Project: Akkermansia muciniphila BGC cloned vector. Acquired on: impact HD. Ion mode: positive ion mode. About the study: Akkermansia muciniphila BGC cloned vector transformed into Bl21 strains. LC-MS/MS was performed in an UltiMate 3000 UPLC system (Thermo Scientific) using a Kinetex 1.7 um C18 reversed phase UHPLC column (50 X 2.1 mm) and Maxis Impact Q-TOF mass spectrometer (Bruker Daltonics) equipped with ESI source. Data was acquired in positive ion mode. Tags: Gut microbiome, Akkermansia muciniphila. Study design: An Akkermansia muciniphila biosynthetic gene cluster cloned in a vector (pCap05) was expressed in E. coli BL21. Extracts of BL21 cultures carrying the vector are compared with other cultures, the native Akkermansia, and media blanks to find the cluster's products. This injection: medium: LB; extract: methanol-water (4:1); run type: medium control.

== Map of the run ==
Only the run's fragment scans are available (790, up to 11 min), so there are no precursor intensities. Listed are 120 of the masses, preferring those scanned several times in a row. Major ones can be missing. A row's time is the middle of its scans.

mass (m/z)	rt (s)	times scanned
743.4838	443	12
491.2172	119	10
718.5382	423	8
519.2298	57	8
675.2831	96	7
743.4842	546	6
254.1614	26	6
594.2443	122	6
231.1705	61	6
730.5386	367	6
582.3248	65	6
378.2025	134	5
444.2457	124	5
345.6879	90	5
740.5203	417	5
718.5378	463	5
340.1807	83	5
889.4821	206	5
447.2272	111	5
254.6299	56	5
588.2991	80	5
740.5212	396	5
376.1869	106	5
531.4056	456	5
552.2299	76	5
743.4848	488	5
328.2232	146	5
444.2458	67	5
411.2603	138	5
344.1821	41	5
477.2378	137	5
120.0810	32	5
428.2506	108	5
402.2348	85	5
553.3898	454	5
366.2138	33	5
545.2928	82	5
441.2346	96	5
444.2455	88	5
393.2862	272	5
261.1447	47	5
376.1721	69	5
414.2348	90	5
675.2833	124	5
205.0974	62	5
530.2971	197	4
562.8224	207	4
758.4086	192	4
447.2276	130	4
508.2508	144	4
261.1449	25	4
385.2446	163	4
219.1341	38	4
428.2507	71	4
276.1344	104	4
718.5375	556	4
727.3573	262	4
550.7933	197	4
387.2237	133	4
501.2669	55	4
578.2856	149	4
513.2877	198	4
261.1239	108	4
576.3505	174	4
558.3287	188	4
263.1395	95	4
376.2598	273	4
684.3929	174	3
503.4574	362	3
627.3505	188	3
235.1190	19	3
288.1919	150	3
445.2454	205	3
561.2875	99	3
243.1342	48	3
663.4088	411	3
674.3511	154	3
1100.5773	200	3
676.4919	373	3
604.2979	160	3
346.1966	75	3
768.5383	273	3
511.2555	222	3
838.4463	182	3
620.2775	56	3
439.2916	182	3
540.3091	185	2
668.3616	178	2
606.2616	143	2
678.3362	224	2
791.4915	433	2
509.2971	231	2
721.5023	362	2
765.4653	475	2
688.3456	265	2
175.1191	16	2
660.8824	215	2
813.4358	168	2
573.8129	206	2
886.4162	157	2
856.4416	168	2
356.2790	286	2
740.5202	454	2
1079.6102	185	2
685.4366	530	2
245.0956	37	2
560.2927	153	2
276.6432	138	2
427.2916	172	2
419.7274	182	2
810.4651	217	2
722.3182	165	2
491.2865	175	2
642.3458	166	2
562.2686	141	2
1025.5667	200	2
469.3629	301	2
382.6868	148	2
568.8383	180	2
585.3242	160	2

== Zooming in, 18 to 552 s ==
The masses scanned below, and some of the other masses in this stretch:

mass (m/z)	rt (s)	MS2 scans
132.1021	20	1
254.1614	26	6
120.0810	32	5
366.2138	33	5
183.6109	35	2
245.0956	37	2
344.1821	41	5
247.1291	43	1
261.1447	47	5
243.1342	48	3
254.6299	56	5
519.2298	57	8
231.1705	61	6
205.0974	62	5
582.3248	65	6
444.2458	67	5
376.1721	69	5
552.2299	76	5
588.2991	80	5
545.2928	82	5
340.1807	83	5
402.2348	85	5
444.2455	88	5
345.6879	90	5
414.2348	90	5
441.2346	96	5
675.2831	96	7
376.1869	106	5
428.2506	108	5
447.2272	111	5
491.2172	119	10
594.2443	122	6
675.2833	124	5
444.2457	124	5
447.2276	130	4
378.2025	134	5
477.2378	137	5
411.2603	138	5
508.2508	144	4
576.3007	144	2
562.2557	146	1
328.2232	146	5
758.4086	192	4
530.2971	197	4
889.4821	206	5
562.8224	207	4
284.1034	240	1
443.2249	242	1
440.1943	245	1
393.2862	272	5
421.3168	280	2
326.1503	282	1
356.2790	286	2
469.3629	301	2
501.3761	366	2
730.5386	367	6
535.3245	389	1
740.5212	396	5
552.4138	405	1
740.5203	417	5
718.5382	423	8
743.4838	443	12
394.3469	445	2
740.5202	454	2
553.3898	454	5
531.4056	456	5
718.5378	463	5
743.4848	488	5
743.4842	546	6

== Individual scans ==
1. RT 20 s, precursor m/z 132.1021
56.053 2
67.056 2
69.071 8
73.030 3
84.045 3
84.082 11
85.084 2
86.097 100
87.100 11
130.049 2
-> Ion C6H14NO2+, likely [M+H]+ of C6H13NO2; structure open. Estimated probability 0.92. Class: Carboxylic acids and derivatives. A better scan would help confirm this.
Chance of each structure for C6H13NO2 [M+H]+: Leucine, CC(C)CC(N)C(=O)O 19% | Isoleucine, CCC(C)C(N)C(=O)O 6% | N-Methylvaline, CNC(C(=O)O)C(C)C 4% | not listed 71%
Peaks: m/z 86.097 C5H12N+ (CH2O2 lost) | m/z 84.082 C5H10N+ (CH4O2 lost) | m/z 69.071 C5H9+ (CH5NO2 lost)

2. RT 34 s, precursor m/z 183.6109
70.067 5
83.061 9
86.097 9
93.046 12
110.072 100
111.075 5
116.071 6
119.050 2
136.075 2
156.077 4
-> Unknown.

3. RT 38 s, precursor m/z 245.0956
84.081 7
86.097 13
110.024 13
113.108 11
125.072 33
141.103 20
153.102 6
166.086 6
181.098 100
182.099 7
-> [M+H]+ of C10H16N2O3S; a weak lead is Cyclo(L-Pro-OMet), C[S+]([O-])CCC1NC(=O)C2CCCN2C1=O or something close to it. Estimated probability 0.56. Class: Carboxylic acids and derivatives.
Peaks: m/z 181.098 C9H13N2O2+ (CH4OS lost) | m/z 166.086 C9H12NO2+ (CH5NOS lost) | m/z 153.102 C8H13N2O+ (C2H4O2S lost) | m/z 141.103 C7H13N2O+ | m/z 125.072 C6H9N2O+ | m/z 113.108 C6H13N2+ | m/z 110.024 C5H4NO2+ | m/z 86.097 C5H12N+ | m/z 84.081 C5H10N+

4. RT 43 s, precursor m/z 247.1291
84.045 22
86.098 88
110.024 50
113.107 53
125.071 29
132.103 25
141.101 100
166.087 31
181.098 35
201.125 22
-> [M+H]+ of C10H18N2O5; a weak lead is aspartylleucine, CC(C)CC(NC(=O)C(N)CC(=O)O)C(=O)O or something close to it. Estimated probability 0.58. Class: Carboxylic acids and derivatives.
Peaks: m/z 181.098 C9H13N2O2+ | m/z 166.087 C9H12NO2+ | m/z 132.103 C6H14NO2+ | m/z 125.071 C6H9N2O+ | m/z 113.107 C6H13N2+ | m/z 110.024 C5H4NO2+ | m/z 86.098 C5H12N+ | m/z 84.045 C4H6NO+

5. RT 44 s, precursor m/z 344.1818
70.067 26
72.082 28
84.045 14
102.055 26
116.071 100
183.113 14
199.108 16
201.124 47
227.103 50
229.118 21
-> [M+H]+ of C15H25N3O6; a weak lead is Glu-Val-Pro, CC(C)C(NC(=O)C(N)CCC(=O)O)C(=O)N1CCCC1C(=O)O or something close to it. Estimated probability 0.56. Class: Carboxylic acids and derivatives.
Peaks: m/z 229.118 C10H17N2O4+ | m/z 227.103 C10H15N2O4+ | m/z 201.124 C9H17N2O3+ | m/z 199.108 C9H15N2O3+ | m/z 183.113 C9H15N2O2+ | m/z 116.071 C5H10NO2+ | m/z 102.055 C4H8NO2+ | m/z 84.045 C4H6NO+

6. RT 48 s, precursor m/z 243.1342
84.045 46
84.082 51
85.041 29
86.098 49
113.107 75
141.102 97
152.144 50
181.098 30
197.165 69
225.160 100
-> The ion is C11H19N2O4+. Another ion of the same compound would help confirm this.

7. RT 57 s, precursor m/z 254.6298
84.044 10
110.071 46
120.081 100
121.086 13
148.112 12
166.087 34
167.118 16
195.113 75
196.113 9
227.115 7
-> Unassigned.

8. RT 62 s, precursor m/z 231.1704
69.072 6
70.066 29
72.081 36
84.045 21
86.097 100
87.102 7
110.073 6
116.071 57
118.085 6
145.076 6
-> [M+H]+ of C11H22N2O3; a weak lead is H-Ile-Val-OH, CCC(C)C(N)C(=O)NC(C(=O)O)C(C)C or something close to it. Estimated probability 0.58. Class: Carboxylic acids and derivatives.
Chance of each structure for C11H22N2O3 [M+H]+: H-Ile-Val-OH, CCC(C)C(N)C(=O)NC(C(=O)O)C(C)C 11% | Leucylvaline, CC(C)CC(N)C(=O)NC(C(=O)O)C(C)C 9% | not listed 80%
Peaks: m/z 116.071 C5H10NO2+ | m/z 86.097 C5H12N+ | m/z 84.045 C4H6NO+ | m/z 72.081 C4H10N+ | m/z 70.066 C4H8N+

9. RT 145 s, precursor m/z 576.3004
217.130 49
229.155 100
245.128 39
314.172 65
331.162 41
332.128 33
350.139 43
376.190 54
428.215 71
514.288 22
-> Best ion formula, uncertain: C23H42N7O10+. The call may need more than this one scan. Estimated probability 0.66.
Peaks: m/z 428.215 C18H30N5O7+ | m/z 331.162 C13H23N4O6+ | m/z 314.172 C14H24N3O5+ | m/z 245.128 C14H17N2O2+ | m/z 229.155 C11H21N2O3+ | m/z 217.130 C8H17N4O3+

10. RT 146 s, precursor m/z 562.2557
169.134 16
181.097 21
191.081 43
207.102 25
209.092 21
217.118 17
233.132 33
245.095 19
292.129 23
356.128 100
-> Ion C23H40N5O9S+, likely [M+H]+ of C23H39N5O9S; structure open. A better scan would help confirm this. Estimated probability 0.76.
Peaks: m/z 356.128 C15H22N3O5S+ | m/z 292.129 C14H18N3O4+ | m/z 233.132 C10H21N2O2S+ | m/z 209.092 C10H13N2O3+ | m/z 207.102 C12H15O3+ | m/z 191.081 C10H11N2O2+ | m/z 181.097 C9H13N2O2+ | m/z 169.134 C9H17N2O+

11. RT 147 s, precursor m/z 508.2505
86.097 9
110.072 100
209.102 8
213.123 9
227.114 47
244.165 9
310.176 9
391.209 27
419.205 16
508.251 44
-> Ion C22H34N7O7+, likely [M+H]+ of C22H33N7O7; structure open. Estimated probability 0.90. Class: Polypeptides.
Chance of each structure for C22H33N7O7 [M+H]+: CCC(C)C(NC(=O)CNC(=O)C1CCC(=O)N1)C(=O)NC(Cc1cnc[nH]1)C(=O)NC(C)C(=O)O (in silico) 21% | not listed 79%
Peaks: m/z 508.251 C22H34N7O7+ precursor | m/z 419.205 C19H27N6O5+ (C3H7NO2 lost) | m/z 391.209 C18H27N6O4+ | m/z 310.176 C15H24N3O4+ | m/z 244.165 C11H22N3O3+ | m/z 227.114 C9H15N4O3+ | m/z 209.102 C8H17O6+ | m/z 110.072 C5H8N3+ | m/z 86.097 C5H12N+

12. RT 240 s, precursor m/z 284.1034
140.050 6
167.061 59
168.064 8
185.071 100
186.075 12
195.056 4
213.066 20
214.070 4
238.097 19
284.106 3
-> [M+H]+ of C15H13N3O3; best candidate, uncertain: 2-(9H-pyrido[3,4-b]indole-3-carbonylamino)propanoic acid, CC(NC(=O)c1cc2c(cn1)[nH]c1ccccc12)C(=O)O. Estimated probability 0.51. Class: Indoles and derivatives.
Chance of each structure for C15H13N3O3 [M+H]+: 2-(9H-pyrido[3,4-b]indole-3-carbonylamino)propanoic acid, CC(NC(=O)c1cc2c(cn1)[nH]c1ccccc12)C(=O)O 51% | CC(NC(=O)c1nccc2c1[nH]c1ccccc12)C(=O)O (in silico) 8% | not listed 41%
Peaks: m/z 284.106 C15H14N3O3+ precursor | m/z 238.097 C14H12N3O+ (CH2O2 lost) | m/z 213.066 C12H9N2O2+ (C3H5NO lost) | m/z 195.056 C12H7N2O+ (C3H7NO2 lost) | m/z 185.071 C11H9N2O+ (C4H5NO2 lost) | m/z 167.061 C11H7N2+ | m/z 140.050 C10H6N+

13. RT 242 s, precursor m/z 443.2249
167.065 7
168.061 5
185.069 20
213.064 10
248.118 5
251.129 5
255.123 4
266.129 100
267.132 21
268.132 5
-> Unknown.

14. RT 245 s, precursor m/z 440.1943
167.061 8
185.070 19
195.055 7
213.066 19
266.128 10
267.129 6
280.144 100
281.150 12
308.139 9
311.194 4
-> Ion C22H26N5O5+, likely [M+H]+ of C22H25N5O5; structure open. Estimated probability 0.78.
Chance of each structure for C22H25N5O5 [M+H]+: CC(C)CC(NC(=O)c1cc2c(cn1)[nH]c1ccccc12)C(=O)NC(CC(N)=O)C(=O)O (in silico) 18% | not listed 82%
Peaks: m/z 308.139 C18H18N3O2+ | m/z 280.144 C17H18N3O+ | m/z 266.128 C16H16N3O+ | m/z 213.066 C12H9N2O2+ | m/z 195.055 C12H7N2O+ | m/z 185.070 C9H7N5+• | m/z 167.061 C11H7N2+

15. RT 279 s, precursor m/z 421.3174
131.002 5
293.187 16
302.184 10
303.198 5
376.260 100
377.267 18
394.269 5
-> Mass differences fit C2H7N to 376.260. Tentative formulas, best first: C23H41N4O3+, score 0.30.

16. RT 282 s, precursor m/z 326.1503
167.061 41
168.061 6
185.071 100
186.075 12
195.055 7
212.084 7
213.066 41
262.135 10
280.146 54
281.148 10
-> [M+H]+ of C18H19N3O3; a weak lead is CC(C)CC(NC(=O)c1cc2c(cn1)[nH]c1ccccc12)C(=O)O or something close to it. Estimated probability 0.52. Class: Carboxylic acids and derivatives.
Peaks: m/z 280.146 C17H18N3O+ (CH2O2 lost) | m/z 262.135 C17H16N3+ (CH2O2 + H2O lost) | m/z 213.066 C12H9N2O2+ | m/z 195.055 C12H7N2O+ | m/z 185.071 C11H9N2O+ | m/z 167.061 C11H7N2+

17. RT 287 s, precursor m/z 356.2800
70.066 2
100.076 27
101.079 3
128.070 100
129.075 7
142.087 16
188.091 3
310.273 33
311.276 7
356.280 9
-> Likely 1-(3-dodecoxy-3-oxopropyl)pyrrolidine-2-carboxylic acid, CCCCCCCCCCCCOC(=O)CCN1CCCC1C(=O)O or a close isomer (C20H37NO4, [M+H]+). Estimated probability 0.72. Class: Carboxylic acids and derivatives.
Peaks: m/z 356.280 C20H38NO4+ precursor | m/z 310.273 C19H36NO2+ (CH2O2 lost) | m/z 142.087 C7H12NO2+ | m/z 128.070 C6H10NO2+ | m/z 100.076 C5H10NO+

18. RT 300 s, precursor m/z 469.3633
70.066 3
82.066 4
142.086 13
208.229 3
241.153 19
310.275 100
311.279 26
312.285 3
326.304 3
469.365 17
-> Tentative formulas, best first: C26H49N2O5+, score 0.23.

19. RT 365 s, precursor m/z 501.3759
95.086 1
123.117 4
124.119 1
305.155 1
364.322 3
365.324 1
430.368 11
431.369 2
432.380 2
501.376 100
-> By mass alone: 123.117 C9H15+, 95.086 C7H11+.

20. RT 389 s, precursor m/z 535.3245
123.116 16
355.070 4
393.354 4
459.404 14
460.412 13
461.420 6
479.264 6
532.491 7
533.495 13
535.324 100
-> Best ion formula, uncertain: C28H48NaO8+. A better scan would help confirm this.

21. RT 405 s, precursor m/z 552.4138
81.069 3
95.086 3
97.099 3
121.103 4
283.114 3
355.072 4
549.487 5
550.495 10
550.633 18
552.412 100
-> Best ion formula, uncertain: C32H55N3NaO3+. Another ion of the same compound would help confirm this.

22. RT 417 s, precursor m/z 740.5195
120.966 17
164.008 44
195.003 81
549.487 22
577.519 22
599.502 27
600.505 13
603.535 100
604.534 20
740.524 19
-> Likely the lipid PE 34:1 (C39H76NO8P, [M+Na]+). Another ion of the same compound would help confirm this. Estimated probability 0.90.
Peaks: m/z 740.524 C39H76NNaO8P+ precursor | m/z 603.535 C37H72NaO4+ | m/z 599.502 C37H68NaO4+ | m/z 195.003 C3H9NaO6P+ | m/z 164.008 C2H8NNaO4P+

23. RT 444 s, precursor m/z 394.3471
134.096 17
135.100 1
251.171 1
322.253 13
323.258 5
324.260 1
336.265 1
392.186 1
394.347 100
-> Likely DODPA, CC(C)(C)CC(C)(C)c1ccc(Nc2ccc(C(C)(C)CC(C)(C)C)cc2)cc1 (C28H43N, [M+H]+). Estimated probability 0.70. Class: Benzene and substituted derivatives.
Chance of each structure for C28H43N [M+H]+: DODPA, CC(C)(C)CC(C)(C)c1ccc(Nc2ccc(C(C)(C)CC(C)(C)C)cc2)cc1 70% | CCCCCC(C)(C)c1ccc(Nc2ccc(C(C)(C)CCCCC)cc2)cc1 12% | CCC(C)(C)C(C)(C)c1ccc(Nc2ccc(C(C)(C)C(C)(C)CC)cc2)cc1 4% | not listed 14%
Peaks: m/z 394.347 C28H44N+ precursor | m/z 322.253 C23H32N+ from *C(C)(C)c1ccc(Nc2ccc(C(C)(C)CC(C)(C)C)cc2)cc1 | m/z 134.096 C9H12N+

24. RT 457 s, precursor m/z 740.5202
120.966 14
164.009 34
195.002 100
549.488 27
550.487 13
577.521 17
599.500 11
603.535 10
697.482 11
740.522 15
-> Tentatively the lipid PE 34:1 (C39H76NO8P, [M+Na]+). Estimated probability 0.67.
Peaks: m/z 603.535 C37H72NaO4+ | m/z 577.521 C37H69O4+ | m/z 195.002 C3H9NaO6P+ | m/z 164.009 C2H8NNaO4P+

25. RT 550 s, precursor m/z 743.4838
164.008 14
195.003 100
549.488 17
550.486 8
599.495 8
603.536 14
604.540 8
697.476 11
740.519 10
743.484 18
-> Ion C38H73NaO10P+, likely [M+Na]+ of C38H73O10P; structure open. Estimated probability 0.89.
Peaks: m/z 743.484 C38H73NaO10P+ precursor | m/z 603.536 C37H72NaO4+ | m/z 195.003 C3H9NaO6P+

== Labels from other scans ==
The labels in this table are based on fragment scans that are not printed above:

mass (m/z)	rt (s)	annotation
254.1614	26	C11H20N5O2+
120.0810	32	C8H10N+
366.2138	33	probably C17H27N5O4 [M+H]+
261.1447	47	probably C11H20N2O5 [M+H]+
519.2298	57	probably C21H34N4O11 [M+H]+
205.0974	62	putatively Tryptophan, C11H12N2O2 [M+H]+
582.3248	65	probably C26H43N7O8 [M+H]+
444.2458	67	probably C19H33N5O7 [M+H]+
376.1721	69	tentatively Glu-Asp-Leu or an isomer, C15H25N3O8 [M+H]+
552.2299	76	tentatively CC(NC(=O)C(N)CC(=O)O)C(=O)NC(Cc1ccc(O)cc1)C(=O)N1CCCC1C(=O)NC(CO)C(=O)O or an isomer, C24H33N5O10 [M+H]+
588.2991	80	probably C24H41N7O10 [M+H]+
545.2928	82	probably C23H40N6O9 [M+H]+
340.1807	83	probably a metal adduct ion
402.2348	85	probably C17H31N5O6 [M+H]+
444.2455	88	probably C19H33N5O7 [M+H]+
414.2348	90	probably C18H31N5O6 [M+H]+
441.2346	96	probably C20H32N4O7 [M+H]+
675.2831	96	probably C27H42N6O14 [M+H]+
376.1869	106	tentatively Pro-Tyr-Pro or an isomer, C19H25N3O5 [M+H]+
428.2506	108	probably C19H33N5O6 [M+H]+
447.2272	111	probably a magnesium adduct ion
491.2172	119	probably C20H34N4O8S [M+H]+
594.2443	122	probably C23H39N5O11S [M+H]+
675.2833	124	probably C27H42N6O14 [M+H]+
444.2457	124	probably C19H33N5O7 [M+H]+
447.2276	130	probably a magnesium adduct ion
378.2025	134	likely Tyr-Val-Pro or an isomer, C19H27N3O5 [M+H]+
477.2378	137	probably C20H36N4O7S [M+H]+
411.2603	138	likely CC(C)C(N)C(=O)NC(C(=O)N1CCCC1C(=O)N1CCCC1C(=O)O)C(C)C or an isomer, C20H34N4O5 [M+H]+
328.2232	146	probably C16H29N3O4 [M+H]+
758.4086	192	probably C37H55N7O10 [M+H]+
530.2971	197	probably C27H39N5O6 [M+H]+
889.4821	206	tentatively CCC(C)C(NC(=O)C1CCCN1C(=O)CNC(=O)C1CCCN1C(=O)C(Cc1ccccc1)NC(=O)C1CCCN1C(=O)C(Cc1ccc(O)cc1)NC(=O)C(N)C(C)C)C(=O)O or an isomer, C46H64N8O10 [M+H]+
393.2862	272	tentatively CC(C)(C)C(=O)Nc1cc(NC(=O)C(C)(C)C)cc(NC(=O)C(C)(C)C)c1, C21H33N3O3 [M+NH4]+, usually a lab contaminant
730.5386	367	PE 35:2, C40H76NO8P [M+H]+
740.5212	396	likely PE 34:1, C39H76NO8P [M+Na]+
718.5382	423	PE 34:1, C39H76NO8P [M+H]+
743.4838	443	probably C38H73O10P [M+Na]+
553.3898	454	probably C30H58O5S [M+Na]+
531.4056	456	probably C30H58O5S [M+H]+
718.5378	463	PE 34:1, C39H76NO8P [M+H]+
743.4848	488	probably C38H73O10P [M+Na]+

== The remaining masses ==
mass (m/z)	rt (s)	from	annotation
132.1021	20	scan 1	probably C6H13NO2 [M+H]+
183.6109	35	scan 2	unknown
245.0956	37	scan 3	tentatively Cyclo(L-Pro-OMet) or an isomer, C10H16N2O3S [M+H]+
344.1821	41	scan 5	tentatively Glu-Val-Pro or an isomer, C15H25N3O6 [M+H]+
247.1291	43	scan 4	tentatively aspartylleucine or an isomer, C10H18N2O5 [M+H]+
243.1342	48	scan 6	probably C11H19N2O4+
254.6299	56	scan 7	unknown
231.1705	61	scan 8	tentatively H-Ile-Val-OH or an isomer, C11H22N2O3 [M+H]+
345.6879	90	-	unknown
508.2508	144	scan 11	probably C22H33N7O7 [M+H]+
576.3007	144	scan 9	tentatively C23H42N7O10+
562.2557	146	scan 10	probably C23H39N5O9S [M+H]+
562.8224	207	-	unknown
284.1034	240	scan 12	tentatively 2-(9H-pyrido[3,4-b]indole-3-carbonylamino)propanoic acid, C15H13N3O3 [M+H]+
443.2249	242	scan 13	unknown
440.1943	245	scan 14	probably C22H25N5O5 [M+H]+
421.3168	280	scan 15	unknown
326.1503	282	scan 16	tentatively CC(C)CC(NC(=O)c1cc2c(cn1)[nH]c1ccccc12)C(=O)O or an isomer, C18H19N3O3 [M+H]+
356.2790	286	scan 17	likely 1-(3-dodecoxy-3-oxopropyl)pyrrolidine-2-carboxylic acid or an isomer, C20H37NO4 [M+H]+, usually a lab contaminant
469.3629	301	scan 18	unknown
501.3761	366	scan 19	unknown
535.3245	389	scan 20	tentatively C28H48NaO8+
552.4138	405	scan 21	tentatively C32H55N3NaO3+
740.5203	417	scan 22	likely PE 34:1, C39H76NO8P [M+Na]+
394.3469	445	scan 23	likely DODPA, C28H43N [M+H]+, usually a lab contaminant
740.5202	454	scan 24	tentatively PE 34:1, C39H76NO8P [M+Na]+
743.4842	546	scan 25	probably C38H73O10P [M+Na]+